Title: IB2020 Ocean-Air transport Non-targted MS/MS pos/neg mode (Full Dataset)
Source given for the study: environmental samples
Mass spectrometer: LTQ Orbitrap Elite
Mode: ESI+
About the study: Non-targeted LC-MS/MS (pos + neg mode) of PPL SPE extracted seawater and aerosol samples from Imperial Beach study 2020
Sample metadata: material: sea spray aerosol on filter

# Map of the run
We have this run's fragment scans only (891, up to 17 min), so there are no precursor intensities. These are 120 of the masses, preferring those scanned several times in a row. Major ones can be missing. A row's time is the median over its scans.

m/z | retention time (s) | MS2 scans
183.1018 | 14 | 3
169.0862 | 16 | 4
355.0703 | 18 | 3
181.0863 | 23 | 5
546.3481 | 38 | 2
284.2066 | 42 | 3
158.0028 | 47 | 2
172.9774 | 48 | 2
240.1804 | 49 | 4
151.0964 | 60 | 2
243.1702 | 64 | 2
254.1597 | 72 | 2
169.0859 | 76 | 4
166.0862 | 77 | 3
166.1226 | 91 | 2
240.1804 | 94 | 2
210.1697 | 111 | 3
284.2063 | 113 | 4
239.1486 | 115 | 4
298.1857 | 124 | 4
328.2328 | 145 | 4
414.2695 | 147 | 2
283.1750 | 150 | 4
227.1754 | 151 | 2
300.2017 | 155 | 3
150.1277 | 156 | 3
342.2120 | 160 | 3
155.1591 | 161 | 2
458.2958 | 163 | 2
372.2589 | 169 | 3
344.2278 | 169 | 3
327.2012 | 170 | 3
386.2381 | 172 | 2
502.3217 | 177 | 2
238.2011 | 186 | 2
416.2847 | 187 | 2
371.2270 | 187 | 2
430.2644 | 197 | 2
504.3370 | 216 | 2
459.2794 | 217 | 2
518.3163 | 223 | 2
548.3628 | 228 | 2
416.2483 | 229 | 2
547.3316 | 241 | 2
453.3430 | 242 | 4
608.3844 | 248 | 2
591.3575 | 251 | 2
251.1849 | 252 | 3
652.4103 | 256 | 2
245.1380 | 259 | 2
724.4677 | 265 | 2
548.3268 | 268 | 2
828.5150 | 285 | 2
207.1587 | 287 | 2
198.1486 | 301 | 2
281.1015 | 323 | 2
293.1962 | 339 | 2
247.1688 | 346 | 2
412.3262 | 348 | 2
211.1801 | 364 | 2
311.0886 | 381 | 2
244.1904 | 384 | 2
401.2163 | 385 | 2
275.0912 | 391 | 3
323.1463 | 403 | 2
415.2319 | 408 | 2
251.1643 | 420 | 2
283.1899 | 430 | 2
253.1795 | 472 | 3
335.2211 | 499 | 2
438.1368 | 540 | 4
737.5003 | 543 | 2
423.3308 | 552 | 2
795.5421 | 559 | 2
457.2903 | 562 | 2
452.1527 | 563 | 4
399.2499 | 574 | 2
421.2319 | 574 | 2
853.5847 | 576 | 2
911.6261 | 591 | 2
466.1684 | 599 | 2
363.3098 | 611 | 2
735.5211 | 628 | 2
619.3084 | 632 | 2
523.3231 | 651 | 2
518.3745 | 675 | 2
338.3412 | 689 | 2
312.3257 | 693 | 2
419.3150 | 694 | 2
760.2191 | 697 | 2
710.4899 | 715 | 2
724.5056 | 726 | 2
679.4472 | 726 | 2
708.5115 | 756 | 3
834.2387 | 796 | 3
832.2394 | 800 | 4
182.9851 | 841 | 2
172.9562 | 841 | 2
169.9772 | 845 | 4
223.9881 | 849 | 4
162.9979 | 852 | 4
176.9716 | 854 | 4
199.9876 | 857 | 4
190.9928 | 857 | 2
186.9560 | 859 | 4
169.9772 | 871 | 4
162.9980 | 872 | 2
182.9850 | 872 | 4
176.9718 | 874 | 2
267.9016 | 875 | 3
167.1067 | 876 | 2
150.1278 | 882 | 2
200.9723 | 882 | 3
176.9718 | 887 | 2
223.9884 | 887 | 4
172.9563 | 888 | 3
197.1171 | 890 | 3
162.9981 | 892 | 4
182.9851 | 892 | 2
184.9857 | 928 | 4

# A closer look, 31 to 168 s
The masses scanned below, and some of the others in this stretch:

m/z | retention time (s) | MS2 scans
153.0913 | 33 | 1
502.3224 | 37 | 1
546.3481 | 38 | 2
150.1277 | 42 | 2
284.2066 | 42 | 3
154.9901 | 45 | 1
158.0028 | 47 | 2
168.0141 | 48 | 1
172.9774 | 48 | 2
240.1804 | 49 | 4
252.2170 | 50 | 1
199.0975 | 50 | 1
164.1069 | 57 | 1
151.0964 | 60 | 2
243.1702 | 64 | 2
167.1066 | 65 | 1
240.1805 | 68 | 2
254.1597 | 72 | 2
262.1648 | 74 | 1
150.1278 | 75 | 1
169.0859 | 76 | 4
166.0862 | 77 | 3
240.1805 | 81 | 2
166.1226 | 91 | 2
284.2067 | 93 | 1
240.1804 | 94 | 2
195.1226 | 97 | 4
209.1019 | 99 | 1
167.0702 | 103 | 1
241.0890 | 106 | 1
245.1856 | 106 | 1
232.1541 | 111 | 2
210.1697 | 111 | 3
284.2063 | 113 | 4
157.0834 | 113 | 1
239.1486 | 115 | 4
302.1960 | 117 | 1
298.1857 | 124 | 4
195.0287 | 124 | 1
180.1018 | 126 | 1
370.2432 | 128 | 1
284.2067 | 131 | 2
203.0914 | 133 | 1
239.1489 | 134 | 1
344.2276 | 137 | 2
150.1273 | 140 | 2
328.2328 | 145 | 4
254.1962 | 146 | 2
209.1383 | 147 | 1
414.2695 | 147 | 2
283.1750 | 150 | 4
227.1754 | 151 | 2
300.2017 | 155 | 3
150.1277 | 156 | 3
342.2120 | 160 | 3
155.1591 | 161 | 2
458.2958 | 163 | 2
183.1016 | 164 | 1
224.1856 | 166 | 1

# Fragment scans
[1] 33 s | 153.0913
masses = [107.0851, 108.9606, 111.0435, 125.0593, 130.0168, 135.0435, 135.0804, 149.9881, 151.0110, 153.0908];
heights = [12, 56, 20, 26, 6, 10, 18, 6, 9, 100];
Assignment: Tentative composition C9H13O2+. A better scan would help confirm this.

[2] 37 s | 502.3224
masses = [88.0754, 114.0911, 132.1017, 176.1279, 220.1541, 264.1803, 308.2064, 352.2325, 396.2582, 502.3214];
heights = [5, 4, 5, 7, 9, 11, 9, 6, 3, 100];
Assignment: Tentative composition C22H48NO11+. Confidence 0.63.
Peak assignments:
- 88.0754 C4H10NO+
- 114.0911 C6H12NO+
- 132.1017 C6H14NO2+
- 176.1279 C8H18NO3+
- 220.1541 C10H22NO4+
- 264.1803 C12H26NO5+
- 308.2064 C14H30NO6+ (loss of C8H18O5)
- 352.2325 C16H34NO7+ (loss of C6H14O4)
- 396.2582 C18H38NO8+ (loss of C4H10O3)
- 502.3214 C22H48NO11+ precursor
Ranked candidates for C22H47NO11 [M+H]+:
- OCCOCCOCCOCCNCCOCCOCCOCCOCCOCCOCCO 0.09
- OCCOCCOCCOCCOCCNCCOCCOCCOCCOCCOCCO 0.07
- OCCOCCOCCOCCOCCN(CCO)CCOCCOCCOCCOCCO (in silico) 0.03
- OCCOCCOCCOCCN(CCOCCOCCO)CCOCCOCCOCCO (in silico) 0.03
- not listed 0.78

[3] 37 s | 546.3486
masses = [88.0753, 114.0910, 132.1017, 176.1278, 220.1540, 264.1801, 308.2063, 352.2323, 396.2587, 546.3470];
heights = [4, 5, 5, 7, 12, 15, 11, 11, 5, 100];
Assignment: Likely formula C24H51NO12 ([M+H]+, ion C24H52NO12+). Confidence 0.72.
Peak assignments:
- 88.0753 C4H10NO+
- 114.0910 C6H12NO+
- 132.1017 C6H14NO2+
- 176.1278 C8H18NO3+
- 220.1540 C10H22NO4+
- 264.1801 C12H26NO5+
- 308.2063 C14H30NO6+
- 352.2323 C16H34NO7+ (loss of C8H18O5)
- 396.2587 C18H38NO8+ (loss of C6H14O4)
- 546.3470 C24H52NO12+ precursor
Ranked candidates for C24H51NO12 [M+H]+:
- OCCOCCOCCOCCOCCOCCNCCOCCOCCOCCOCCOCCO 0.10
- OCCOCCOCCOCCNCCOCCOCCOCCOCCOCCOCCOCCO 0.08
- OCCOCCOCCOCCOCCNCCOCCOCCOCCOCCOCCOCCO 0.05
- not listed 0.77

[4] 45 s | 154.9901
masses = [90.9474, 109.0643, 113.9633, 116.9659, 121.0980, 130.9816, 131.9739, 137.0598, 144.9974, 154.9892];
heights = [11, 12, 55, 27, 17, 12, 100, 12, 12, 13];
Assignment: Likely inorganic or metal-containing ion. Confidence 0.80.

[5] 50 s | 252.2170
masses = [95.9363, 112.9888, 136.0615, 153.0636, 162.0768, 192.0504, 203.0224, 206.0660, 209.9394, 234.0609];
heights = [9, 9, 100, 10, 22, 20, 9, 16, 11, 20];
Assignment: No confident formula. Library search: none.

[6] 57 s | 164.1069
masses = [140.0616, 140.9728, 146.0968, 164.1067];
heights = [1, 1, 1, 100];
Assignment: The ion is C10H14NO+. A better scan would help confirm this.

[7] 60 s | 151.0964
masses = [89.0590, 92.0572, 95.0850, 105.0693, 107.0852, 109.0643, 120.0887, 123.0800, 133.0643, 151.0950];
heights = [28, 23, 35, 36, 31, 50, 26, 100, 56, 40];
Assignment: The ion is C6H15O4+. A better scan would help confirm this.

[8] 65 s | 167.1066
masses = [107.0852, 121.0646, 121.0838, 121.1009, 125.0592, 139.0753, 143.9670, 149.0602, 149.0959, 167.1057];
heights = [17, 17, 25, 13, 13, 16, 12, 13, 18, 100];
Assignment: Neutral losses: H2O to 149.0959, C2H4 to 139.0753, C2H6O to 121.0646, C2H4O2 to 107.0852. By mass alone: 149.0959 C10H13O+, 139.0753 C8H11O2+, 125.0592 C7H9O2+, 121.1009 C9H13+, 121.0646 C8H9O+, 107.0852 C8H11+. No confident formula. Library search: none.

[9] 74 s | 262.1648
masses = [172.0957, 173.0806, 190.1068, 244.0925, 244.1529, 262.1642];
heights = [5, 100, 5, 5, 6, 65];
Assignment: Tentative composition C12H24NO5+. Confidence 0.53.
Peak assignments:
- 172.0957 C8H14NO3+ (loss of C4H10O2)
- 173.0806 C8H13O4+ (loss of C4H11NO)
- 190.1068 C8H16NO4+ (loss of C4H8O)
- 244.1529 C12H22NO4+ (loss of H2O)
- 262.1642 C12H24NO5+ precursor

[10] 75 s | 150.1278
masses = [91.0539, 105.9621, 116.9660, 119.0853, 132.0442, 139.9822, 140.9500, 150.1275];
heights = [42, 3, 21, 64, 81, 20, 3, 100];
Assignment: The ion is C10H16N+.

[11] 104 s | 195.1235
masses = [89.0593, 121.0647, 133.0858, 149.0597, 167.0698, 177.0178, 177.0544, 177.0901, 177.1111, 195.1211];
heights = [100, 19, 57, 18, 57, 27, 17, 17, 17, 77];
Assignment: By mass alone: 133.0858 C6H13O3+, 121.0647 C8H9O+, 89.0593 C4H9O2+. No confident formula. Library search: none.

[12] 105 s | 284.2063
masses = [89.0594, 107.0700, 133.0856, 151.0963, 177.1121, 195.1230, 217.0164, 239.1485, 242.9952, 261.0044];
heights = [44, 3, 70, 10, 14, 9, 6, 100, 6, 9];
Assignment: Likely formula C12H26O6 ([M+NH4]+, ion C12H30NO6+). Confidence 0.90.
Peak assignments:
- 89.0594 C4H9O2+
- 133.0856 C6H13O3+
- 151.0963 C6H15O4+ (loss of C6H15NO2)
- 195.1230 C8H19O5+ (loss of C4H11NO)
- 239.1485 C10H23O6+ (loss of C2H7N)
Ranked candidates for C12H26O6 [M+NH4]+:
- 3,6,9,12,15-Pentaoxaheptadecan-1-ol, CCOCCOCCOCCOCCOCCO 0.51
- not listed 0.49

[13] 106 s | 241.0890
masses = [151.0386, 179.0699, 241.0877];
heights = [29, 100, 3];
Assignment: Tentative composition C12H17O3S+. Confidence 0.84.
Peak assignments:
- 151.0386 C8H7O3+ (loss of C4H10S)
- 179.0699 C10H11O3+ (loss of C2H6S)
- 241.0877 C12H17O3S+ precursor
Ranked candidates for C12H17O3S [M]+:
- COc1cc(C(=O)CC[S+](C)C)ccc1O (in silico) 0.14
- not listed 0.86

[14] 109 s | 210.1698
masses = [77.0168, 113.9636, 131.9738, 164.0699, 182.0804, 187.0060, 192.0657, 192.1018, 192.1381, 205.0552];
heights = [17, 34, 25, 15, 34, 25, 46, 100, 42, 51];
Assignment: Tentative composition C9H24NO4+. Another ion of the same compound would help confirm this.

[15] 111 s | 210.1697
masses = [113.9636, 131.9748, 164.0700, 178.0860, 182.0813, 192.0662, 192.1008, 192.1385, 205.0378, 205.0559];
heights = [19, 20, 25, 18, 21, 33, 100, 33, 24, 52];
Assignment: The ion is C9H24NO4+. Another ion of the same compound would help confirm this.

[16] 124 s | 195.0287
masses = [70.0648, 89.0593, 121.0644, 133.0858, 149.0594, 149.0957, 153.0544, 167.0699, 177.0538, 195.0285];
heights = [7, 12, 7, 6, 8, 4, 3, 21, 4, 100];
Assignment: Likely calcium adduct ion: CaC3H11N2O5+. Confidence 0.51.

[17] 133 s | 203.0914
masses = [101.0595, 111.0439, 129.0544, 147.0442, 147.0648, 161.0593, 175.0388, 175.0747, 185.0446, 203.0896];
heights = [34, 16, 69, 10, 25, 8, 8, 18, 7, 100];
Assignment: Tentative composition C9H15O5+. Confidence 0.73.
Peak assignments:
- 101.0595 C5H9O2+ (loss of C4H6O3)
- 111.0439 C6H7O2+ (loss of C3H8O3)
- 129.0544 C6H9O3+ (loss of C3H6O2)
- 147.0648 C6H11O4+ (loss of C3H4O)
- 203.0896 C9H15O5+ precursor

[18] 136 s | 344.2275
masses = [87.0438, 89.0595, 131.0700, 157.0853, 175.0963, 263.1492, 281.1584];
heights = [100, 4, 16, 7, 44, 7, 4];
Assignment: [M+NH4]+ of C14H30O8; best candidate, uncertain: heptaethylene glycol, OCCOCCOCCOCCOCCOCCOCCO. Confidence 0.66.
Peak assignments:
- 87.0438 C4H7O2+
- 131.0700 C6H11O3+
- 157.0853 C8H13O3+
- 175.0963 C8H15O4+
- 263.1492 C12H23O6+
Ranked candidates for C14H30O8 [M+NH4]+:
- heptaethylene glycol, OCCOCCOCCOCCOCCOCCOCCO 0.66
- not listed 0.34

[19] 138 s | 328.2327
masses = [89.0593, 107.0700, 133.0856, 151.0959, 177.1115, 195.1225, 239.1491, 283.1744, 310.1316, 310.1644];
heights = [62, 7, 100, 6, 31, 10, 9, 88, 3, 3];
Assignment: [M+NH4]+ of C14H30O7; best candidate, uncertain: CCOCCOCCOCCOCCOCCOCCO. Confidence 0.62.
Peak assignments:
- 89.0593 C4H9O2+
- 107.0700 C4H11O3+
- 133.0856 C6H13O3+
- 151.0959 C6H15O4+ (loss of C8H19NO3)
- 177.1115 C8H17O4+
- 195.1225 C8H19O5+ (loss of C6H15NO2)
- 239.1491 C10H23O6+ (loss of C4H11NO)
- 283.1744 C12H27O7+ (loss of C2H7N)
Ranked candidates for C14H30O7 [M+NH4]+:
- CCOCCOCCOCCOCCOCCOCCO 0.62
- not listed 0.38

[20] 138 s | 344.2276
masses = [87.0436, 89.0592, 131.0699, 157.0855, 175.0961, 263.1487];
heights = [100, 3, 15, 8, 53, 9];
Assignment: [M+NH4]+ of C14H30O8; best candidate, uncertain: heptaethylene glycol, OCCOCCOCCOCCOCCOCCOCCO. Confidence 0.67.
Peak assignments:
- 87.0436 C4H7O2+
- 131.0699 C6H11O3+
- 157.0855 C8H13O3+
- 175.0961 C8H15O4+
- 263.1487 C12H23O6+
Ranked candidates for C14H30O8 [M+NH4]+:
- heptaethylene glycol, OCCOCCOCCOCCOCCOCCOCCO 0.67
- not listed 0.33

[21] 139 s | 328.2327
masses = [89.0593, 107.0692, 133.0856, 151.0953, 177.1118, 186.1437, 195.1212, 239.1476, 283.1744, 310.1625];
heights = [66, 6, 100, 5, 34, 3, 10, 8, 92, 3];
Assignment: [M+NH4]+ of C14H30O7; best candidate, uncertain: CCOCCOCCOCCOCCOCCOCCO. Confidence 0.62. Likely class: Organooxygen compounds.
Peak assignments:
- 89.0593 C4H9O2+
- 107.0692 C4H11O3+
- 133.0856 C6H13O3+
- 151.0953 C6H15O4+ (loss of C8H19NO3)
- 177.1118 C8H17O4+
- 239.1476 C10H23O6+ (loss of C4H11NO)
- 283.1744 C12H27O7+ (loss of C2H7N)
Ranked candidates for C14H30O7 [M+NH4]+:
- CCOCCOCCOCCOCCOCCOCCO 0.62
- not listed 0.38

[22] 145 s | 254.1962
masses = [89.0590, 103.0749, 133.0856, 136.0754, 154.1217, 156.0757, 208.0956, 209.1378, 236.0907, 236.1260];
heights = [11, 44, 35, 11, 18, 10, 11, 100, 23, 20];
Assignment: Likely formula C11H24O5 ([M+NH4]+, ion C11H28NO5+). Confidence 0.79.
Peak assignments:
- 89.0590 C4H9O2+
- 103.0749 C5H11O2+
- 133.0856 C6H13O3+
- 154.1217 C9H16NO+
- 209.1378 C9H21O5+ (loss of C2H7N)
Ranked candidates for C11H24O5 [M+NH4]+:
- 1-[2-[2-(2-ethoxyethoxy)ethoxy]ethoxy]-2-methoxyethane, CCOCCOCCOCCOCCOC 0.15
- not listed 0.85

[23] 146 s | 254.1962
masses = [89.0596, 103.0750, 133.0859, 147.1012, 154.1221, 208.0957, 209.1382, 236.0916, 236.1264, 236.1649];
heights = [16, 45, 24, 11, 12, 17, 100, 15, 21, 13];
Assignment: Likely formula C11H24O5 ([M+NH4]+, ion C11H28NO5+). Confidence 0.79.
Peak assignments:
- 89.0596 C4H9O2+
- 103.0750 C5H11O2+
- 133.0859 C6H13O3+
- 154.1221 C9H16NO+
- 209.1382 C9H21O5+ (loss of C2H7N)
Ranked candidates for C11H24O5 [M+NH4]+:
- 1-[2-[2-(2-ethoxyethoxy)ethoxy]ethoxy]-2-methoxyethane, CCOCCOCCOCCOCCOC 0.15
- not listed 0.85

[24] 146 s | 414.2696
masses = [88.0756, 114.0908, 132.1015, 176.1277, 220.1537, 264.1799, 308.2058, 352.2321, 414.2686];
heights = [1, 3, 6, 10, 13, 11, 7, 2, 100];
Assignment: Likely formula C18H39NO9 ([M+H]+, ion C18H40NO9+). Confidence 0.82.
Peak assignments:
- 88.0756 C4H10NO+
- 114.0908 C6H12NO+
- 132.1015 C6H14NO2+
- 176.1277 C8H18NO3+
- 220.1537 C10H22NO4+ (loss of C8H18O5)
- 264.1799 C12H26NO5+ (loss of C6H14O4)
- 308.2058 C14H30NO6+ (loss of C4H10O3)
- 352.2321 C16H34NO7+ (loss of C2H6O2)
- 414.2686 C18H40NO9+ precursor
Ranked candidates for C18H39NO9 [M+H]+:
- OCCOCCOCCNCCOCCOCCOCCOCCOCCO 0.19
- OCCOCCOCCN(CCOCCOCCO)CCOCCOCCO 0.11
- OCCOCCOCCOCCOCCN(CCOCCO)CCOCCO (in silico) 0.03
- not listed 0.67

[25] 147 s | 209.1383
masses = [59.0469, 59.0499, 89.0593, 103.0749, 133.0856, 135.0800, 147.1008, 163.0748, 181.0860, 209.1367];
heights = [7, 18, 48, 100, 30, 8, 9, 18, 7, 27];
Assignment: Likely COCCOCCOCCOCCO (C9H20O5, [M+H]+). Confidence 0.79. Likely class: Organooxygen compounds.
Peak assignments:
- 59.0499 C3H7O+ (loss of C6H14O4)
- 89.0593 C4H9O2+ (loss of C5H12O3)
- 103.0749 C5H11O2+ (piece *CCOCCOC)
- 133.0856 C6H13O3+ (loss of C3H8O2)
- 147.1008 C7H15O3+ (piece *CCOCCOCCOC)
- 209.1367 C9H21O5+ precursor
Ranked candidates for C9H20O5 [M+H]+:
- COCCOCCOCCOCCO 0.79
- not listed 0.21

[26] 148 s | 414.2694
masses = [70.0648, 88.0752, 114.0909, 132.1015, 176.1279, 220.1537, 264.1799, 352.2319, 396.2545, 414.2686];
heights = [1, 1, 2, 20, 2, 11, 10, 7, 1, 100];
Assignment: Likely formula C18H39NO9 ([M+H]+, ion C18H40NO9+). Confidence 0.78.
Peak assignments:
- 88.0752 C4H10NO+
- 114.0909 C6H12NO+
- 132.1015 C6H14NO2+
- 176.1279 C8H18NO3+
- 220.1537 C10H22NO4+ (loss of C8H18O5)
- 264.1799 C12H26NO5+ (loss of C6H14O4)
- 352.2319 C16H34NO7+ (loss of C2H6O2)
- 414.2686 C18H40NO9+ precursor
Ranked candidates for C18H39NO9 [M+H]+:
- OCCOCCOCCNCCOCCOCCOCCOCCOCCO 0.19
- OCCOCCOCCN(CCOCCOCCO)CCOCCOCCO 0.11
- OCCOCCOCCOCCOCCN(CCOCCO)CCOCCO (in silico) 0.03
- not listed 0.67

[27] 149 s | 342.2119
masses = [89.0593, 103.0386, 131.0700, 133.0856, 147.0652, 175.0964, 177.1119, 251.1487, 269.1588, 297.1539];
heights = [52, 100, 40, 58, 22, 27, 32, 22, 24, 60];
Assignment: [M+NH4]+ of C14H28O8; a weak lead is CCOC(=O)COCCOCCOCCOCCOCCO or something close to it. Confidence 0.51.
Peak assignments:
- 89.0593 C4H9O2+
- 103.0386 C4H7O3+
- 131.0700 C6H11O3+
- 133.0856 C6H13O3+
- 147.0652 C6H11O4+
- 175.0964 C8H15O4+
- 177.1119 C8H17O4+ (loss of C6H15NO4)
- 251.1487 C11H23O6+ (loss of C3H9NO2)
- 269.1588 C11H25O7+ (loss of C3H7NO)
- 297.1539 C12H25O8+ (loss of C2H7N)
Ranked candidates for C14H28O8 [M+NH4]+:
- CCOC(=O)COCCOCCOCCOCCOCCO 0.42
- not listed 0.58

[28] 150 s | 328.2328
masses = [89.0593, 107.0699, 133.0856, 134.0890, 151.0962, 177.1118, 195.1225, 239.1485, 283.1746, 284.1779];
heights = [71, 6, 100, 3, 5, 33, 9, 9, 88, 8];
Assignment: [M+NH4]+ of C14H30O7; best candidate, uncertain: CCOCCOCCOCCOCCOCCOCCO. Confidence 0.63. Likely class: Organooxygen compounds.
Peak assignments:
- 89.0593 C4H9O2+
- 107.0699 C4H11O3+
- 133.0856 C6H13O3+
- 151.0962 C6H15O4+ (loss of C8H19NO3)
- 177.1118 C8H17O4+
- 195.1225 C8H19O5+ (loss of C6H15NO2)
- 239.1485 C10H23O6+ (loss of C4H11NO)
- 283.1746 C12H27O7+ (loss of C2H7N)
Ranked candidates for C14H30O7 [M+NH4]+:
- CCOCCOCCOCCOCCOCCOCCO 0.63
- not listed 0.37

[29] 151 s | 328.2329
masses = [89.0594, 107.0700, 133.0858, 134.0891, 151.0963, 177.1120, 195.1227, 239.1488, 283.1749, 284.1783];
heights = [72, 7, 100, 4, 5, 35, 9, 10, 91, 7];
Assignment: [M+NH4]+ of C14H30O7; best candidate, uncertain: CCOCCOCCOCCOCCOCCOCCO. Confidence 0.63. Likely class: Organooxygen compounds.
Peak assignments:
- 89.0594 C4H9O2+
- 107.0700 C4H11O3+
- 133.0858 C6H13O3+
- 151.0963 C6H15O4+ (loss of C8H19NO3)
- 177.1120 C8H17O4+
- 195.1227 C8H19O5+ (loss of C6H15NO2)
- 239.1488 C10H23O6+ (loss of C4H11NO)
- 283.1749 C12H27O7+ (loss of C2H7N)
Ranked candidates for C14H30O7 [M+NH4]+:
- CCOCCOCCOCCOCCOCCOCCO 0.63
- not listed 0.37

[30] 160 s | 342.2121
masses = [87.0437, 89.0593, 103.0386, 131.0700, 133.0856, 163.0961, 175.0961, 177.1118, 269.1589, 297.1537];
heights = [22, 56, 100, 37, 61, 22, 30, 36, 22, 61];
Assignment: [M+NH4]+ of C14H28O8; a weak lead is CCOC(=O)COCCOCCOCCOCCOCCO or something close to it. Confidence 0.51.
Peak assignments:
- 87.0437 C4H7O2+
- 89.0593 C4H9O2+
- 103.0386 C4H7O3+
- 131.0700 C6H11O3+
- 133.0856 C6H13O3+
- 163.0961 C7H15O4+ (loss of C7H17NO4)
- 175.0961 C8H15O4+
- 177.1118 C8H17O4+ (loss of C6H15NO4)
- 269.1589 C11H25O7+ (loss of C3H7NO)
- 297.1537 C12H25O8+ (loss of C2H7N)
Ranked candidates for C14H28O8 [M+NH4]+:
- CCOC(=O)COCCOCCOCCOCCOCCO 0.42
- not listed 0.58

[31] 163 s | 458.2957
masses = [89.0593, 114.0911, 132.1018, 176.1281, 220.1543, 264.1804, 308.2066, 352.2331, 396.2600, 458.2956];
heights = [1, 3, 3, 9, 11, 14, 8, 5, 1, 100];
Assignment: Tentative composition C20H44NO10+. Confidence 0.68.
Peak assignments:
- 89.0593 C4H9O2+
- 114.0911 C6H12NO+
- 132.1018 C6H14NO2+
- 176.1281 C8H18NO3+
- 220.1543 C10H22NO4+
- 264.1804 C12H26NO5+ (loss of C8H18O5)
- 308.2066 C14H30NO6+ (loss of C6H14O4)
- 352.2331 C16H34NO7+ (loss of C4H10O3)
- 458.2956 C20H44NO10+ precursor

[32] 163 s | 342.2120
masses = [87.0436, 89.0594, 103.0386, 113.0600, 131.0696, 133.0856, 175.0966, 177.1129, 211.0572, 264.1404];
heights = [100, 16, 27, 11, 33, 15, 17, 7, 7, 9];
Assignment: Likely formula C14H28O8 ([M+NH4]+, ion C14H32NO8+). Confidence 0.89.
Peak assignments:
- 87.0436 C4H7O2+
- 89.0594 C4H9O2+
- 103.0386 C4H7O3+
- 113.0600 C6H9O2+
- 131.0696 C6H11O3+
- 133.0856 C6H13O3+
- 175.0966 C8H15O4+
Ranked candidates for C14H28O8 [M+NH4]+:
- CCOC(=O)COCCOCCOCCOCCOCCO 0.12
- formylmethyl hexaethylene glycol, O=CCOCCOCCOCCOCCOCCOCCO 0.09
- not listed 0.79

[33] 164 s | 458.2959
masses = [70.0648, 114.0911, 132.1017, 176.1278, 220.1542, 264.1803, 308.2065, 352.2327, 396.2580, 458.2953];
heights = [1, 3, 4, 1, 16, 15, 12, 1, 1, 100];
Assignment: Likely formula C20H43NO10 ([M+H]+, ion C20H44NO10+). Confidence 0.80.
Peak assignments:
- 114.0911 C6H12NO+
- 132.1017 C6H14NO2+
- 176.1278 C8H18NO3+
- 220.1542 C10H22NO4+
- 264.1803 C12H26NO5+ (loss of C8H18O5)
- 308.2065 C14H30NO6+ (loss of C6H14O4)
- 352.2327 C16H34NO7+ (loss of C4H10O3)
- 396.2580 C18H38NO8+ (loss of C2H6O2)
- 458.2953 C20H44NO10+ precursor
Ranked candidates for C20H43NO10 [M+H]+:
- OCCOCCOCCOCCNCCOCCOCCOCCOCCOCCO 0.26
- OCCOCCOCCOCCN(CCOCCOCCO)CCOCCOCCO (in silico) 0.03
- OCCOCCOCCOCCN(CCOCCO)CCOCCOCCOCCO (in silico) 0.03
- not listed 0.68

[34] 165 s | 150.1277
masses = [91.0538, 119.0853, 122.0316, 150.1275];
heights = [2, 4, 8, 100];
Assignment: The ion is C10H16N+.

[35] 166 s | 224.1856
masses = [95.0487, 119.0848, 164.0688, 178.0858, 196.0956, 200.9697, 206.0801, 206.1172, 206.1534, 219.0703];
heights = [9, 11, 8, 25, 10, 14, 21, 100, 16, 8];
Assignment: No confident formula. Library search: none.

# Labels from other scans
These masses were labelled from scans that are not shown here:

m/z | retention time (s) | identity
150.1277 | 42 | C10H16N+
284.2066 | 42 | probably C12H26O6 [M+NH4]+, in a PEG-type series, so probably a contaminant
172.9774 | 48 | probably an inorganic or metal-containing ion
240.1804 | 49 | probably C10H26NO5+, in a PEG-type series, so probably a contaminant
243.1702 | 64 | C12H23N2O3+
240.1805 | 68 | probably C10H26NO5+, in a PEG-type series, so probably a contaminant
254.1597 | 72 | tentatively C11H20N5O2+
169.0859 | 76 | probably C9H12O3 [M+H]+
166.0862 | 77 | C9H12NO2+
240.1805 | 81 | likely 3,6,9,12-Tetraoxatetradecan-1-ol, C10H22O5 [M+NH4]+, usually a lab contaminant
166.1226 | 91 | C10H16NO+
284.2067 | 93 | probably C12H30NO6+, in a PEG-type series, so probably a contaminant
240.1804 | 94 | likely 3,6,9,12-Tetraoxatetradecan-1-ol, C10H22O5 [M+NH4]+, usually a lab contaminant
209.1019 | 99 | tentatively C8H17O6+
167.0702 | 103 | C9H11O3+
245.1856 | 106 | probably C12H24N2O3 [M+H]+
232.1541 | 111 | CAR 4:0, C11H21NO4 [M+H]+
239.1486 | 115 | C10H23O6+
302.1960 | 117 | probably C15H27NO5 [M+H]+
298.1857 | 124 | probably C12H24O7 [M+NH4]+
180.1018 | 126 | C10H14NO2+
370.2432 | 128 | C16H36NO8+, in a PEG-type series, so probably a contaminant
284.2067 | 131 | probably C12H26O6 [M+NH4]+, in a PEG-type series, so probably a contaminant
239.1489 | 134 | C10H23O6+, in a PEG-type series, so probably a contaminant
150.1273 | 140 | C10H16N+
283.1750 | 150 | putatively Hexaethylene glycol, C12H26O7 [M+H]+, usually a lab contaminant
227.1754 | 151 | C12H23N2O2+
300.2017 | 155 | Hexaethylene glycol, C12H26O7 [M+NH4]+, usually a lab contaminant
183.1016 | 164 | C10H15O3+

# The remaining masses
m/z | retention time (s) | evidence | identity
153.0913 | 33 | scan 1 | tentatively C9H13O2+
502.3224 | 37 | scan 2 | tentatively C22H48NO11+
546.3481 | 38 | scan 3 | probably C24H51NO12 [M+H]+
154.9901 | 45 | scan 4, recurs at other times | probably an inorganic or metal-containing ion (perhaps background, or a peak's tail)
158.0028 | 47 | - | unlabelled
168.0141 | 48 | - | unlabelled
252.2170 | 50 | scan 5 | unlabelled
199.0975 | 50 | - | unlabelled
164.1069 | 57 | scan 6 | probably C10H14NO+
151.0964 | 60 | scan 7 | probably C6H15O4+
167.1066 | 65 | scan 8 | unlabelled
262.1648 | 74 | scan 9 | tentatively C12H24NO5+
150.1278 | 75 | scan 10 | probably C10H16N+
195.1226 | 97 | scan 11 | unlabelled
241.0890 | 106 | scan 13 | tentatively C12H17O3S+
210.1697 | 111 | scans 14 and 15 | tentatively C9H24NO4+
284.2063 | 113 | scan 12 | probably C12H26O6 [M+NH4]+, in a PEG-type series, so probably a contaminant
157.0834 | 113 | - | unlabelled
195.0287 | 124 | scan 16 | probably a calcium adduct ion
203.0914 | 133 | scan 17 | tentatively C9H15O5+
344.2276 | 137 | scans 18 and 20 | tentatively heptaethylene glycol, C14H30O8 [M+NH4]+, usually a lab contaminant
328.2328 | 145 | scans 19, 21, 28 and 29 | tentatively CCOCCOCCOCCOCCOCCOCCO, C14H30O7 [M+NH4]+, usually a lab contaminant
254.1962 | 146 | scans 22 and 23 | probably C11H24O5 [M+NH4]+
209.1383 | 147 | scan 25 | likely COCCOCCOCCOCCO, C9H20O5 [M+H]+, usually a lab contaminant
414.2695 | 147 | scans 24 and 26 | probably C18H39NO9 [M+H]+, in a PEG-type series, so probably a contaminant
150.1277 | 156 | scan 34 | probably C10H16N+
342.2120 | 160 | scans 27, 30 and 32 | tentatively CCOC(=O)COCCOCCOCCOCCOCCO or an isomer, C14H28O8 [M+NH4]+, usually a lab contaminant
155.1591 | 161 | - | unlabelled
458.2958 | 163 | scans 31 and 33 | probably C20H43NO10 [M+H]+, in a PEG-type series, so probably a contaminant
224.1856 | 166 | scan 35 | unlabelled